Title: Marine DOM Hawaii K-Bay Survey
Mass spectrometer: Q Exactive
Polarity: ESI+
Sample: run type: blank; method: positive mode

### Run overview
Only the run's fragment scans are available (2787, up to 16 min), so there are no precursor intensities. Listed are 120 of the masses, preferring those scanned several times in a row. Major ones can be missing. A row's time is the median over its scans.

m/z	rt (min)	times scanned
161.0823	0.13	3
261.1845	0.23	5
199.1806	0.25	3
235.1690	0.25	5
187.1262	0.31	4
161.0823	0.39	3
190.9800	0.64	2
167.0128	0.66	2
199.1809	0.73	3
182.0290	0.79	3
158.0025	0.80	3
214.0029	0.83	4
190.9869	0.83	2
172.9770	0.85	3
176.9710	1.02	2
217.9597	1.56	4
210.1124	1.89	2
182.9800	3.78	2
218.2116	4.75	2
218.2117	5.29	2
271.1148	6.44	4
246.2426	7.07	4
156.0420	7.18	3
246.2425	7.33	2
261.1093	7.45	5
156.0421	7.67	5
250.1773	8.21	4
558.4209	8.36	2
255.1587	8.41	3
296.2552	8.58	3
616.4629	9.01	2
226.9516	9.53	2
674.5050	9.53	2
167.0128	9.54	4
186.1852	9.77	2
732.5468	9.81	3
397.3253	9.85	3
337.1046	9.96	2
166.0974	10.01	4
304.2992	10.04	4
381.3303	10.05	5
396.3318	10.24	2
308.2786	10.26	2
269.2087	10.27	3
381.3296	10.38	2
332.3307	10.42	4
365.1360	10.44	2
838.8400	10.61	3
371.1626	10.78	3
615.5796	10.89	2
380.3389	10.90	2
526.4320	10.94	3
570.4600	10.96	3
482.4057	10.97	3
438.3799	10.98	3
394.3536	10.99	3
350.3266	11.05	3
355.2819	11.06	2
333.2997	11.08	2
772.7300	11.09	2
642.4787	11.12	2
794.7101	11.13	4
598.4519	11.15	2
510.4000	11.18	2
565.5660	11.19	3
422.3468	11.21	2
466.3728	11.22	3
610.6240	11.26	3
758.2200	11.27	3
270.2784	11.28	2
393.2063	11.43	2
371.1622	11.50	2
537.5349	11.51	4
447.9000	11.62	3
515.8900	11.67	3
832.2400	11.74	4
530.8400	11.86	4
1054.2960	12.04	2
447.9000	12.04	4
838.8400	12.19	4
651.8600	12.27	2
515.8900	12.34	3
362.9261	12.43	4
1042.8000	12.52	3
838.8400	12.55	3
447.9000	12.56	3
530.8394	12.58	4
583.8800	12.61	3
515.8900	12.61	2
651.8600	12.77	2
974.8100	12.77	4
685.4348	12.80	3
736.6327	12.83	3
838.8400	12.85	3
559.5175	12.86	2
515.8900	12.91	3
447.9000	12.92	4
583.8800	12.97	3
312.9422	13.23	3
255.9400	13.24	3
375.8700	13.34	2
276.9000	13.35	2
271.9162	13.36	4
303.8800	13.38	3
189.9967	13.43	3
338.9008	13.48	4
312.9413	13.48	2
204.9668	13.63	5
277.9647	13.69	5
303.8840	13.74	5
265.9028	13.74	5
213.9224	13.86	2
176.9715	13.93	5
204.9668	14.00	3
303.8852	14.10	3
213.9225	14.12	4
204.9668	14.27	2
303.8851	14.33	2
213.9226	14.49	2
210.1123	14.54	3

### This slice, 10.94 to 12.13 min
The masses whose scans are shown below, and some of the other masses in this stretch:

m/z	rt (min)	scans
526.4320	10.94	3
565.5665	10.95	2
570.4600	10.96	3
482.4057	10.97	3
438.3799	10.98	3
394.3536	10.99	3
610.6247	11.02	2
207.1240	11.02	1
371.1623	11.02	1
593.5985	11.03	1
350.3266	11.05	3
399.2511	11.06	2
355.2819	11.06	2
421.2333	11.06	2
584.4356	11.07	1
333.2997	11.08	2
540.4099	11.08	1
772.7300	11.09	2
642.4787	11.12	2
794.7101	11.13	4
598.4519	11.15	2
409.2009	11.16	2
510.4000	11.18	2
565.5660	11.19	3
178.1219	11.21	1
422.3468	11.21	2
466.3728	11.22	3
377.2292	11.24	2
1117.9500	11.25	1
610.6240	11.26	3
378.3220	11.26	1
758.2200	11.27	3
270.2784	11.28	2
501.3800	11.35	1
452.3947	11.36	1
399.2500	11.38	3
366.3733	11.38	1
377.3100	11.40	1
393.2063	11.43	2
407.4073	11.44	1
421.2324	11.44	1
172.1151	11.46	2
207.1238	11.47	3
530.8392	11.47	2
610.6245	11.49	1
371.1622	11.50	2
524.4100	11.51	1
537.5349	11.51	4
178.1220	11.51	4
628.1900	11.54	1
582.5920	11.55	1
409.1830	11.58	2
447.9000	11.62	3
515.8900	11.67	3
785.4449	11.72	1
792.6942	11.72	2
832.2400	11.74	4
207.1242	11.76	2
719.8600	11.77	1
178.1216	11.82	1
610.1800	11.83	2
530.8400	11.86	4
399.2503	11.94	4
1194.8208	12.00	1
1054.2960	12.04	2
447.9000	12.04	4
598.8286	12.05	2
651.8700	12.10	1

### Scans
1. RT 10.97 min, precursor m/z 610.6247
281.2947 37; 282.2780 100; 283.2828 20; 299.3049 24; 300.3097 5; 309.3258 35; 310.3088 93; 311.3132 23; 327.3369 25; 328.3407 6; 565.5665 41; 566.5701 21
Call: The ion is C38H80N3O2+. Another ion of the same compound would help confirm this.
Peak formulas, by exact mass: 281.2947 C18H37N2+; 282.2780 C18H36NO+; 299.3049 C18H39N2O+; 309.3258 C20H41N2+; 310.3088 C20H40NO+; 327.3369 C20H43N2O+; 565.5665 C36H73N2O2+ (C2H7N lost)

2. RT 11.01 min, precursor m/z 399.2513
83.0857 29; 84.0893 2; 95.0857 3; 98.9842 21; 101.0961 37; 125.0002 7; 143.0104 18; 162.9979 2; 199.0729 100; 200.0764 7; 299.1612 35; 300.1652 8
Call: Tentative: Tri(butoxyethyl)phosphate (C18H39O7P, [M+H]+), CCCCOCCOP(=O)(OCCOCCCC)OCCOCCCC, or a close isomer.
Peak formulas, by exact mass: 83.0857 C6H11+; 98.9842 H4O4P+; 101.0961 C6H13O+; 125.0002 C2H6O4P+; 143.0104 C2H8O5P+; 199.0729 C6H16O5P+; 299.1612 C12H28O6P+

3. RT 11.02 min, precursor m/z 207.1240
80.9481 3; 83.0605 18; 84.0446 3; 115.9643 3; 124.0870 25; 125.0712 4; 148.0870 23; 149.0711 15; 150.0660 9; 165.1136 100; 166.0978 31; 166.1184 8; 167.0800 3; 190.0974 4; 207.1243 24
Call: The ion is C10H15N4O+.
Peak formulas, by exact mass: 83.0605 C4H7N2+; 124.0870 C6H10N3+ (C4H5NO lost); 148.0870 C8H10N3+ (C2H5NO lost); 149.0711 C8H9N2O+ (C2H6N2 lost); 150.0660 C7H8N3O+ (C3H7N lost); 165.1136 C8H13N4+ (C2H2O lost); 166.0978 C8H12N3O+ (C2H3N lost); 190.0974 C10H12N3O+ (NH3 lost); 207.1243 C10H15N4O+ precursor

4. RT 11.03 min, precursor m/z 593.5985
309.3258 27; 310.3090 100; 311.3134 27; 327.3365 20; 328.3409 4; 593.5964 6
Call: [M+H]+ of C38H76N2O2; a weak lead is CCCCCCCCCCCCCCCCCC(=O)NCCNC(=O)CCCCCCCCCCCCCCCCC or something close to it. Likely class: Fatty Acyls.
Ranked candidates for C38H76N2O2 [M+H]+: CCCCCCCCCCCCCCCCCC(=O)NCCNC(=O)CCCCCCCCCCCCCCCCC (0.44); not listed (0.56)
Peak formulas, by exact mass: 309.3258 C20H41N2+; 310.3090 C20H40NO+; 327.3365 C20H43N2O+; 593.5964 C38H77N2O2+ precursor

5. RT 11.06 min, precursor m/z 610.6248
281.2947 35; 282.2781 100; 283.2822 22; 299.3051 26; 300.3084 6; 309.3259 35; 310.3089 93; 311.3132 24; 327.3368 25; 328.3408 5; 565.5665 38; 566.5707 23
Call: Comes out with scan 4, and the two masses fit one molecule, C38H76N2O2, as [M+H]+ there and [M+NH4]+ here. The ion is then C38H80N3O2+.
Peak formulas, by exact mass: 281.2947 C18H37N2+; 282.2781 C18H36NO+; 299.3051 C18H39N2O+; 309.3259 C20H41N2+; 310.3089 C20H40NO+; 327.3368 C20H43N2O+; 565.5665 C36H73N2O2+ (C2H7N lost)

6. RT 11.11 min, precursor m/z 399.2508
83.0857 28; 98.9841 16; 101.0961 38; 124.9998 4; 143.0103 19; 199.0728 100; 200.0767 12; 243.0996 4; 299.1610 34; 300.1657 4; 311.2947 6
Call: Level 3: C18H39O7P | [M+H]+ | Tri(butoxyethyl)phosphate or isomer | CCCCOCCOP(=O)(OCCOCCCC)OCCOCCCC. Belongs to Organic phosphoric acids and derivatives.
Peak formulas, by exact mass: 83.0857 C6H11+; 98.9841 H4O4P+; 101.0961 C6H13O+; 124.9998 C2H6O4P+; 143.0103 C2H8O5P+; 199.0728 C6H16O5P+; 243.0996 C8H20O6P+; 299.1610 C12H28O6P+

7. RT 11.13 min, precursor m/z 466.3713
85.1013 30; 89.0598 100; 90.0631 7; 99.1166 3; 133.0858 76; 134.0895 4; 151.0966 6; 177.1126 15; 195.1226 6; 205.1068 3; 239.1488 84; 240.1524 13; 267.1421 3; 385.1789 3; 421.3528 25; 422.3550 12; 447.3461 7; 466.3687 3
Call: Likely formula C24H48O7 ([M+NH4]+, ion C24H52NO7+). Likely class: Carboxylic acids and derivatives.
Peak formulas, by exact mass: 85.1013 C6H13+; 151.0966 C6H15O4+; 195.1226 C8H19O5+; 239.1488 C10H23O6+; 421.3528 C23H49O6+ (CH3NO lost); 466.3687 C24H52NO7+ precursor

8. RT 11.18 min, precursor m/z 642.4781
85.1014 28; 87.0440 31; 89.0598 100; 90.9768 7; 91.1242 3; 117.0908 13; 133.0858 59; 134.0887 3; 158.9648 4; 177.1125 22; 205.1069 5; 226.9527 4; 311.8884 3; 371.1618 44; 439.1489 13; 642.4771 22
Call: Likely formula C32H64O11 ([M+NH4]+, ion C32H68NO11+). Likely class: Carboxylic acids and derivatives.
Peak formulas, by exact mass: 85.1014 C6H13+; 87.0440 C4H7O2+; 89.0598 C4H9O2+; 117.0908 C6H13O2+; 133.0858 C6H13O3+; 177.1125 C8H17O4+; 205.1069 C9H17O5+; 642.4771 C32H68NO11+ precursor

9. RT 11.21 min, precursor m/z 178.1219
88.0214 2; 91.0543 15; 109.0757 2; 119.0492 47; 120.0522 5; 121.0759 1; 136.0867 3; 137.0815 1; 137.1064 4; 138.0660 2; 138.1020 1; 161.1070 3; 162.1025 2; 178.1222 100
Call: The ion is C11H16NO+.
Peak formulas, by exact mass: 91.0543 C7H7+ (C4H9NO lost); 119.0492 C8H7O+ (C3H9N lost); 178.1222 C11H16NO+ precursor

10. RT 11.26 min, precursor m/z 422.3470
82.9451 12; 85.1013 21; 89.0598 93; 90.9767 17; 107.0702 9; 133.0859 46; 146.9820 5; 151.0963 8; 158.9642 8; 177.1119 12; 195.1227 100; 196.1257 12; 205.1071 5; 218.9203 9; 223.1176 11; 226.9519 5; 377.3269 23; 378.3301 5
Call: Likely formula C22H44O6 ([M+NH4]+, ion C22H48NO6+). Likely class: Carboxylic acids and derivatives.
Ranked candidates for C22H44O6 [M+NH4]+: CCCCCCCCCCCCCOCCOCCOCCOCCOC=O (in silico) (0.12); not listed (0.88)
Peak formulas, by exact mass: 85.1013 C6H13+; 107.0702 C4H11O3+; 151.0963 C6H15O4+; 195.1227 C8H19O5+; 205.1071 C9H17O5+; 223.1176 C9H19O6+; 377.3269 C21H45O5+ (CH3NO lost)

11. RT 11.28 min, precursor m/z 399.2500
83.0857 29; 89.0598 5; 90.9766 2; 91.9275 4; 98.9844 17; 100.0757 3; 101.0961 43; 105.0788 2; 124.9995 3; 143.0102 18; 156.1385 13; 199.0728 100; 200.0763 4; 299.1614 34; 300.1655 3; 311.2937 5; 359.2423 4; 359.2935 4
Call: C18H39O7P, seen as [M+H]+; assigned to Tri(butoxyethyl)phosphate, CCCCOCCOP(=O)(OCCOCCCC)OCCOCCCC. Likely class: Organic phosphoric acids and derivatives.
Ranked candidates for C18H39O7P [M+H]+: Tri(butoxyethyl)phosphate, CCCCOCCOP(=O)(OCCOCCCC)OCCOCCCC (0.93); not listed (0.07)
Peak formulas, by exact mass: 83.0857 C6H11+; 89.0598 C4H9O2+; 98.9844 H4O4P+; 101.0961 C6H13O+ from *CCOCCCC; 143.0102 C2H8O5P+; 199.0728 C6H16O5P+; 299.1614 C12H28O6P+ from *OP(=O)(OCCOCCCC)OCCOCCCC

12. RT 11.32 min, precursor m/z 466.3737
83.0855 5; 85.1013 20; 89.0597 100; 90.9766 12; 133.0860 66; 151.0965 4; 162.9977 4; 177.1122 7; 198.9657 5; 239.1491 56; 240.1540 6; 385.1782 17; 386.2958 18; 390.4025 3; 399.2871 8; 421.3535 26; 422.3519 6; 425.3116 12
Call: Likely formula C24H48O7 ([M+NH4]+, ion C24H52NO7+). Likely class: Carboxylic acids and derivatives.
Peak formulas, by exact mass: 83.0855 C6H11+; 85.1013 C6H13+; 239.1491 C10H23O6+; 421.3535 C23H49O6+ (CH3NO lost)

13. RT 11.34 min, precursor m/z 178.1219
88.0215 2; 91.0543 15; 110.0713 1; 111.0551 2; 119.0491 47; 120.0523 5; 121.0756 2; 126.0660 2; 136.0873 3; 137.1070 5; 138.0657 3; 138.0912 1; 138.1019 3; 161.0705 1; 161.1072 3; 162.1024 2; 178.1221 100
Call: The ion is C11H16NO+.
Peak formulas, by exact mass: 91.0543 C7H7+ (C4H9NO lost); 119.0491 C8H7O+ (C3H9N lost); 178.1221 C11H16NO+ precursor

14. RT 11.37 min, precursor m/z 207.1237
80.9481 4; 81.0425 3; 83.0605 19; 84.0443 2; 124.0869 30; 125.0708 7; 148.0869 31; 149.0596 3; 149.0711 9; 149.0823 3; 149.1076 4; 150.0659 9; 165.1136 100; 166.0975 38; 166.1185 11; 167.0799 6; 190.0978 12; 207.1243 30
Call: The ion is C10H15N4O+.
Peak formulas, by exact mass: 83.0605 C4H7N2+; 124.0869 C6H10N3+ (C4H5NO lost); 125.0708 C6H9N2O+ (C4H6N2 lost); 148.0869 C8H10N3+ (C2H5NO lost); 149.0711 C8H9N2O+ (C2H6N2 lost); 150.0659 C7H8N3O+ (C3H7N lost); 165.1136 C8H13N4+ (C2H2O lost); 166.0975 C8H12N3O+ (C2H3N lost); 190.0978 C10H12N3O+ (NH3 lost); 207.1243 C10H15N4O+ precursor

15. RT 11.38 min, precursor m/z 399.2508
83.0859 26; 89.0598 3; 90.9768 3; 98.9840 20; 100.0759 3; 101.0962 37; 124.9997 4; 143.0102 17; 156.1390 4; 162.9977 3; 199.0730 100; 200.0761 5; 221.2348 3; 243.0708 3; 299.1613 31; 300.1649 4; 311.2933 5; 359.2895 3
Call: Tentative: Tri(butoxyethyl)phosphate (C18H39O7P, [M+H]+), C(CC)COCCOP(=O)(OCCOCCCC)OCCOCCCC, or a close isomer.
Peak formulas, by exact mass: 83.0859 C6H11+; 98.9840 H4O4P+; 101.0962 C6H13O+; 124.9997 C2H6O4P+; 143.0102 C2H8O5P+; 199.0730 C6H16O5P+; 299.1613 C12H28O6P+

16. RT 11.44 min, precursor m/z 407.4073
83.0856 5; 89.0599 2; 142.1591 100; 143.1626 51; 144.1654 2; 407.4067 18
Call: The ion is C27H52NO+. What was isolated is the M+1 isotope of that ion.

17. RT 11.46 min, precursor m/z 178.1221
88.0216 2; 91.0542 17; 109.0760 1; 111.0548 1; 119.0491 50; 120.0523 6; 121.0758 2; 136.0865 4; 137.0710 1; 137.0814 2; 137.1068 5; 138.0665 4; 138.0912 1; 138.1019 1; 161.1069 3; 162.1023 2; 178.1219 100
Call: The ion is C11H16NO+.
Peak formulas, by exact mass: 91.0542 C7H7+ (C4H9NO lost); 119.0491 C8H7O+ (C3H9N lost); 178.1219 C11H16NO+ precursor

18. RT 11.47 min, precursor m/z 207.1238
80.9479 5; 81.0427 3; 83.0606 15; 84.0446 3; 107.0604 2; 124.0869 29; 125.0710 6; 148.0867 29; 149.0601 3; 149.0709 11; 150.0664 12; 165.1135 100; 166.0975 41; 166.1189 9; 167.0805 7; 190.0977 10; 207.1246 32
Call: The ion is C10H15N4O+.
Peak formulas, by exact mass: 83.0606 C4H7N2+; 124.0869 C6H10N3+ (C4H5NO lost); 125.0710 C6H9N2O+ (C4H6N2 lost); 148.0867 C8H10N3+ (C2H5NO lost); 149.0709 C8H9N2O+ (C2H6N2 lost); 150.0664 C7H8N3O+ (C3H7N lost); 165.1135 C8H13N4+ (C2H2O lost); 166.0975 C8H12N3O+ (C2H3N lost); 190.0977 C10H12N3O+ (NH3 lost); 207.1246 C10H15N4O+ precursor

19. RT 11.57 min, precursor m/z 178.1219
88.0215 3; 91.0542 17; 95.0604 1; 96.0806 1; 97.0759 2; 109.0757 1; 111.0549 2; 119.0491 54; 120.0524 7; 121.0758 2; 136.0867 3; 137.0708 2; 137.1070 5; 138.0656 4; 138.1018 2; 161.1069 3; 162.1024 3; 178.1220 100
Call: The ion is C11H16NO+.
Peak formulas, by exact mass: 91.0542 C7H7+ (C4H9NO lost); 119.0491 C8H7O+ (C3H9N lost); 178.1220 C11H16NO+ precursor

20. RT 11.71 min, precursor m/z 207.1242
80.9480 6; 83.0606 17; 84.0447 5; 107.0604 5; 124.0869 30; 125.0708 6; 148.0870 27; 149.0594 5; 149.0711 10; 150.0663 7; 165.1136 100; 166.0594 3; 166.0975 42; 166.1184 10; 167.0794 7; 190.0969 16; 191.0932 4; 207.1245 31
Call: The ion is C10H15N4O+.
Peak formulas, by exact mass: 83.0606 C4H7N2+; 84.0447 C4H6NO+; 107.0604 C6H7N2+; 124.0869 C6H10N3+ (C4H5NO lost); 125.0708 C6H9N2O+ (C4H6N2 lost); 148.0870 C8H10N3+ (C2H5NO lost); 149.0711 C8H9N2O+ (C2H6N2 lost); 150.0663 C7H8N3O+ (C3H7N lost); 165.1136 C8H13N4+ (C2H2O lost); 166.0975 C8H12N3O+ (C2H3N lost); 190.0969 C10H12N3O+ (NH3 lost); 191.0932 C9H11N4O+ (CH4 lost); 207.1245 C10H15N4O+ precursor

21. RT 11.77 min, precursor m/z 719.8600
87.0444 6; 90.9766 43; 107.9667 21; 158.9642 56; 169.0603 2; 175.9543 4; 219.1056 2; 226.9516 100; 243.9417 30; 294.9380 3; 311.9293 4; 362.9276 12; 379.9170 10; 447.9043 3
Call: Reads as salt cluster ion (C9H9NO21Na11+).

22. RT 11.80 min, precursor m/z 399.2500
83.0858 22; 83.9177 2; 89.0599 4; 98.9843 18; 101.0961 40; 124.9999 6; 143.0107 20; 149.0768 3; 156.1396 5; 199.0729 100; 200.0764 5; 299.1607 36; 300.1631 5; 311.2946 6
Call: C18H39O7P, [M+H]+: Tri(butoxyethyl)phosphate or an isomer (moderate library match). CCCCOCCOP(=O)(OCCOCCCC)OCCOCCCC. Class: Organic acids and derivatives > Organic phosphoric acids and derivatives.
Peak formulas, by exact mass: 83.0858 C6H11+; 98.9843 H4O4P+; 101.0961 C6H13O+; 124.9999 C2H6O4P+; 143.0107 C2H8O5P+; 199.0729 C6H16O5P+; 299.1607 C12H28O6P+

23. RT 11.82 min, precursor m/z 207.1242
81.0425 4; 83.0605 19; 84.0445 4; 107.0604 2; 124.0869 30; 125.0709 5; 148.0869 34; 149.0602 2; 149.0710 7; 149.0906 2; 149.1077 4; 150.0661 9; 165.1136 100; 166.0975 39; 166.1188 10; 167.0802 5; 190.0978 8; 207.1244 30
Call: The ion is C10H15N4O+.
Peak formulas, by exact mass: 83.0605 C4H7N2+; 84.0445 C4H6NO+; 124.0869 C6H10N3+ (C4H5NO lost); 125.0709 C6H9N2O+ (C4H6N2 lost); 148.0869 C8H10N3+ (C2H5NO lost); 149.0710 C8H9N2O+ (C2H6N2 lost); 150.0661 C7H8N3O+ (C3H7N lost); 165.1136 C8H13N4+ (C2H2O lost); 166.0975 C8H12N3O+ (C2H3N lost); 190.0978 C10H12N3O+ (NH3 lost); 207.1244 C10H15N4O+ precursor

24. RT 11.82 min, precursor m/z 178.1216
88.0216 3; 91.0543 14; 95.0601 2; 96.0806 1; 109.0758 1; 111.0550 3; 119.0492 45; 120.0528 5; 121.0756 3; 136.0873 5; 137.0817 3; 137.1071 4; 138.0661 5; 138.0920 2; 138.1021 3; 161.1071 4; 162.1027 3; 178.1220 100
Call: The ion is C11H16NO+.
Peak formulas, by exact mass: 91.0543 C7H7+ (C4H9NO lost); 119.0492 C8H7O+ (C3H9N lost); 136.0873 C9H12O+•; 178.1220 C11H16NO+ precursor

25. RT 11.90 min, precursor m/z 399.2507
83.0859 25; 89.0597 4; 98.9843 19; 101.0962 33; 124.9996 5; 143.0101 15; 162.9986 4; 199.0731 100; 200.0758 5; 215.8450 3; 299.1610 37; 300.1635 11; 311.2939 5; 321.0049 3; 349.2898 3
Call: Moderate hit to Tri(butoxyethyl)phosphate, CCCCOCCOP(=O)(OCCOCCCC)OCCOCCCC; C18H39O7P as [M+H]+. The formula is firmer than the structure.
Peak formulas, by exact mass: 83.0859 C6H11+; 98.9843 H4O4P+; 101.0962 C6H13O+; 124.9996 C2H6O4P+; 143.0101 C2H8O5P+; 199.0731 C6H16O5P+; 299.1610 C12H28O6P+

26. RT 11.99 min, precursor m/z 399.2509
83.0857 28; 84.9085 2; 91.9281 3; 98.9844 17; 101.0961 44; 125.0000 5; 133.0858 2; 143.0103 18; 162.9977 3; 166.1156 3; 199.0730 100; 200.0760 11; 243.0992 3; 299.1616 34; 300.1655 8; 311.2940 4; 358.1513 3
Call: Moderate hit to Tri(butoxyethyl)phosphate, O(CCOCCCC)P(=O)(OCCOCCCC)OCCOCCCC; C18H39O7P as [M+H]+. The formula is firmer than the structure. Belongs to Organic acids and derivatives / Organic phosphoric acids and derivatives.
Peak formulas, by exact mass: 83.0857 C6H11+; 98.9844 H4O4P+; 101.0961 C6H13O+; 125.0000 C2H6O4P+; 143.0103 C2H8O5P+; 199.0730 C6H16O5P+; 243.0992 C8H20O6P+; 299.1616 C12H28O6P+

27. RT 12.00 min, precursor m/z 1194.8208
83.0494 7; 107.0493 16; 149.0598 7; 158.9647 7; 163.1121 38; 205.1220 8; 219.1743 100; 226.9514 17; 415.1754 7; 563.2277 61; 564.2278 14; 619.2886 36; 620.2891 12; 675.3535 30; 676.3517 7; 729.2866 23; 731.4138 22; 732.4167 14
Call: [M+NH4]+ of C73H108O12, probably Antioxidant 1010, CC(C)(C)c1cc(CCC(=O)OCC(COC(=O)CCc2cc(C(C)(C)C)c(O)c(C(C)(C)C)c2)(COC(=O)CCc2cc(C(C)(C)C)c(O)c(C(C)(C)C)c2)COC(=O)CCc2cc(C(C)(C)C)c(O)c(C(C)(C)C)c2)cc(C(C)(C)C)c1O.
Ranked candidates for C73H108O12 [M+NH4]+: Antioxidant 1010, CC(C)(C)c1cc(CCC(=O)OCC(COC(=O)CCc2cc(C(C)(C)C)c(O)c(C(C)(C)C)c2)(COC(=O)CCc2cc(C(C)(C)C)c(O)c(C(C)(C)C)c2)COC(=O)CCc2cc(C(C)(C)C)c(O)c(C(C)(C)C)c2)cc(C(C)(C)C)c1O (0.83); not listed (0.17)
Peak formulas, by exact mass: 83.0494 C5H7O+; 107.0493 C7H7O+ hydroxybenzyl; 149.0598 C9H9O2+; 163.1121 C11H15O+; 205.1220 C13H17O2+; 219.1743 C15H23O+ from *Cc1cc(C(C)(C)C)c(O)c(C(C)(C)C)c1; 415.1754 C23H27O7+; 675.3535 C40H51O9+; 676.3517 C39H50NO9+; 729.2866 C41H45O12+; 731.4138 C44H59O9+

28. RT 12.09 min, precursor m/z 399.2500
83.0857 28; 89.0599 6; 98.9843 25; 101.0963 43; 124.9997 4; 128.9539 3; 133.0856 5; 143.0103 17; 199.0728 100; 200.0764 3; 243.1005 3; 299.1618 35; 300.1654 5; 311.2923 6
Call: [M+H]+ of C18H39O7P. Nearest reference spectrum Tri(butoxyethyl)phosphate, CCCCOCCOP(=O)(OCCOCCCC)OCCOCCCC; the fit is partial, so an isomer is as likely. Class: Organic acids and derivatives > Organic phosphoric acids and derivatives.
Peak formulas, by exact mass: 83.0857 C6H11+; 98.9843 H4O4P+; 101.0963 C6H13O+; 124.9997 C2H6O4P+; 143.0103 C2H8O5P+; 199.0728 C6H16O5P+; 243.1005 C8H20O6P+; 299.1618 C12H28O6P+

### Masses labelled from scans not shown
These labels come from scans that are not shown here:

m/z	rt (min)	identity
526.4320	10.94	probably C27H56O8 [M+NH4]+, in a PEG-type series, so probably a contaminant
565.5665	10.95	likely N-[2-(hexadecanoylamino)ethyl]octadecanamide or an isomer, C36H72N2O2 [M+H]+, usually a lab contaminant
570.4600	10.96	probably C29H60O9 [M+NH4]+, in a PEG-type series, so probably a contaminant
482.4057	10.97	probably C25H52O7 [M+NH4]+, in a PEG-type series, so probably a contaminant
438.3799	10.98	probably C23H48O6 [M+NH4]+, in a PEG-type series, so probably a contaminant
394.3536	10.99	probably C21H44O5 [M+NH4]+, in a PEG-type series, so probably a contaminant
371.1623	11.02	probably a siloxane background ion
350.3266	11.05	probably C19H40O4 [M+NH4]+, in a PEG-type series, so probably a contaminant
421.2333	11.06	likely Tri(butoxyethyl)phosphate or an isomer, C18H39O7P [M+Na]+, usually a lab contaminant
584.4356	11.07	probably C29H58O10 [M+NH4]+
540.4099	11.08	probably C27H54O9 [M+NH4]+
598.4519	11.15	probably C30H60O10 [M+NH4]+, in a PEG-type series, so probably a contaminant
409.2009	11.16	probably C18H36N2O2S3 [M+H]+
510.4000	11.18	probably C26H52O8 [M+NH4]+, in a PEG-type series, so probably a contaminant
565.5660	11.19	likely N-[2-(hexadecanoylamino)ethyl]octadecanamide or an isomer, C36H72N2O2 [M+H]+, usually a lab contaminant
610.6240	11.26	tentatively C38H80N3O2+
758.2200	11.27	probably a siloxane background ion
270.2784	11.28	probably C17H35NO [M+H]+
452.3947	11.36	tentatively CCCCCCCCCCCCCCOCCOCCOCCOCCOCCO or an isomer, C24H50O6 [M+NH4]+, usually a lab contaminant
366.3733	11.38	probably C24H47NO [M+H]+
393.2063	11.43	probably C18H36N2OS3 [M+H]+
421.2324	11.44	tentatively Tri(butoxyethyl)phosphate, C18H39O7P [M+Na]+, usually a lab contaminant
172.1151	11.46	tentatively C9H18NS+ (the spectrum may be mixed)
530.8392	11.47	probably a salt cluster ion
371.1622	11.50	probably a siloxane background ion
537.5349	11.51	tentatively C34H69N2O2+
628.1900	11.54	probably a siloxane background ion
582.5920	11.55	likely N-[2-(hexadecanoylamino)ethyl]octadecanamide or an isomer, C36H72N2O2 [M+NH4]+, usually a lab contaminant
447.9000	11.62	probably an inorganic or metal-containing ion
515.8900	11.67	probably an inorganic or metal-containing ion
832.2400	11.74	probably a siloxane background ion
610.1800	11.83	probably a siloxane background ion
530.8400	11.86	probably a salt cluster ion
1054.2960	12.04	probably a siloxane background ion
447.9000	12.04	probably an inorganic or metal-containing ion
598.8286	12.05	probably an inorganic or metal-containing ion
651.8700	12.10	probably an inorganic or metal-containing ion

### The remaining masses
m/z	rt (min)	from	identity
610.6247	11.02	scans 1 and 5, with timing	probably [M+NH4]+ of the molecule that gives 593.5985 (C38H76N2O2), usually a lab contaminant
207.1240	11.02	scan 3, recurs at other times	C10H15N4O+ (perhaps background, or a peak's tail)
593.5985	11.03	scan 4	tentatively CCCCCCCCCCCCCCCCCC(=O)NCCNC(=O)CCCCCCCCCCCCCCCCC or an isomer, C38H76N2O2 [M+H]+, usually a lab contaminant
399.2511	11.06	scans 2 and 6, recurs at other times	tentatively Tri(butoxyethyl)phosphate or an isomer, C18H39O7P [M+H]+, usually a lab contaminant (perhaps background, or a peak's tail)
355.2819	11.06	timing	probably [M+Na]+ of the molecule that gives 350.3266 (C19H40O4), in a PEG-type series, so probably a contaminant
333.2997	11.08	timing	probably [M+H]+ of the molecule that gives 350.3266 (C19H40O4), in a PEG-type series, so probably a contaminant
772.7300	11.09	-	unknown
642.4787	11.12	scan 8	probably C32H64O11 [M+NH4]+, in a PEG-type series, so probably a contaminant
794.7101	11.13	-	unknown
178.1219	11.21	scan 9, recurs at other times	C11H16NO+ (perhaps background, or a peak's tail)
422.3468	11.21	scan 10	probably C22H44O6 [M+NH4]+, in a PEG-type series, so probably a contaminant
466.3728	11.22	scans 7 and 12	probably C24H48O7 [M+NH4]+, in a PEG-type series, so probably a contaminant
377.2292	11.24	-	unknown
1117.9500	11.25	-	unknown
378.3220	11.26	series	probably an ethoxylated polymer, in a series with steps of C2H4O
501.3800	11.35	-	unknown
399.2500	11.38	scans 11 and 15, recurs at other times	Tri(butoxyethyl)phosphate, C18H39O7P [M+H]+, usually a lab contaminant (perhaps background, or a peak's tail)
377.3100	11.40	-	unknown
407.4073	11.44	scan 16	perhaps an isotope peak of C27H52NO+
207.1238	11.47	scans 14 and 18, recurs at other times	C10H15N4O+ (perhaps background, or a peak's tail)
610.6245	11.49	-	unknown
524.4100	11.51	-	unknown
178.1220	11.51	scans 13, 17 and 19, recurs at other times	C11H16NO+ (perhaps background, or a peak's tail)
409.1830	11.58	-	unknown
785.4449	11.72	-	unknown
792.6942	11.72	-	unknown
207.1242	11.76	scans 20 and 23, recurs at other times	C10H15N4O+ (perhaps background, or a peak's tail)
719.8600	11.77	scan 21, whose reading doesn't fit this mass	unknown
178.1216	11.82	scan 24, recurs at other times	C11H16NO+ (perhaps background, or a peak's tail)
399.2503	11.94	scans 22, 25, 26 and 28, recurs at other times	tentatively Tri(butoxyethyl)phosphate or an isomer, C18H39O7P [M+H]+, usually a lab contaminant (perhaps background, or a peak's tail)
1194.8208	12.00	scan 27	likely Antioxidant 1010, C73H108O12 [M+NH4]+, usually a lab contaminant

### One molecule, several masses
- At 11.03 min, 2 masses probably come from one molecule, tentatively CCCCCCCCCCCCCCCCCC(=O)NCCNC(=O)CCCCCCCCCCCCCCCCC or an isomer (C38H76N2O2), usually a lab contaminant: 593.5985 [M+H]+ and 610.6247 [M+NH4]+.
- At 11.05 min, 3 masses probably come from one molecule, C19H40O4, in a PEG-type series, so probably a contaminant: 350.3266 [M+NH4]+, 333.2997 [M+H]+ and 355.2819 [M+Na]+.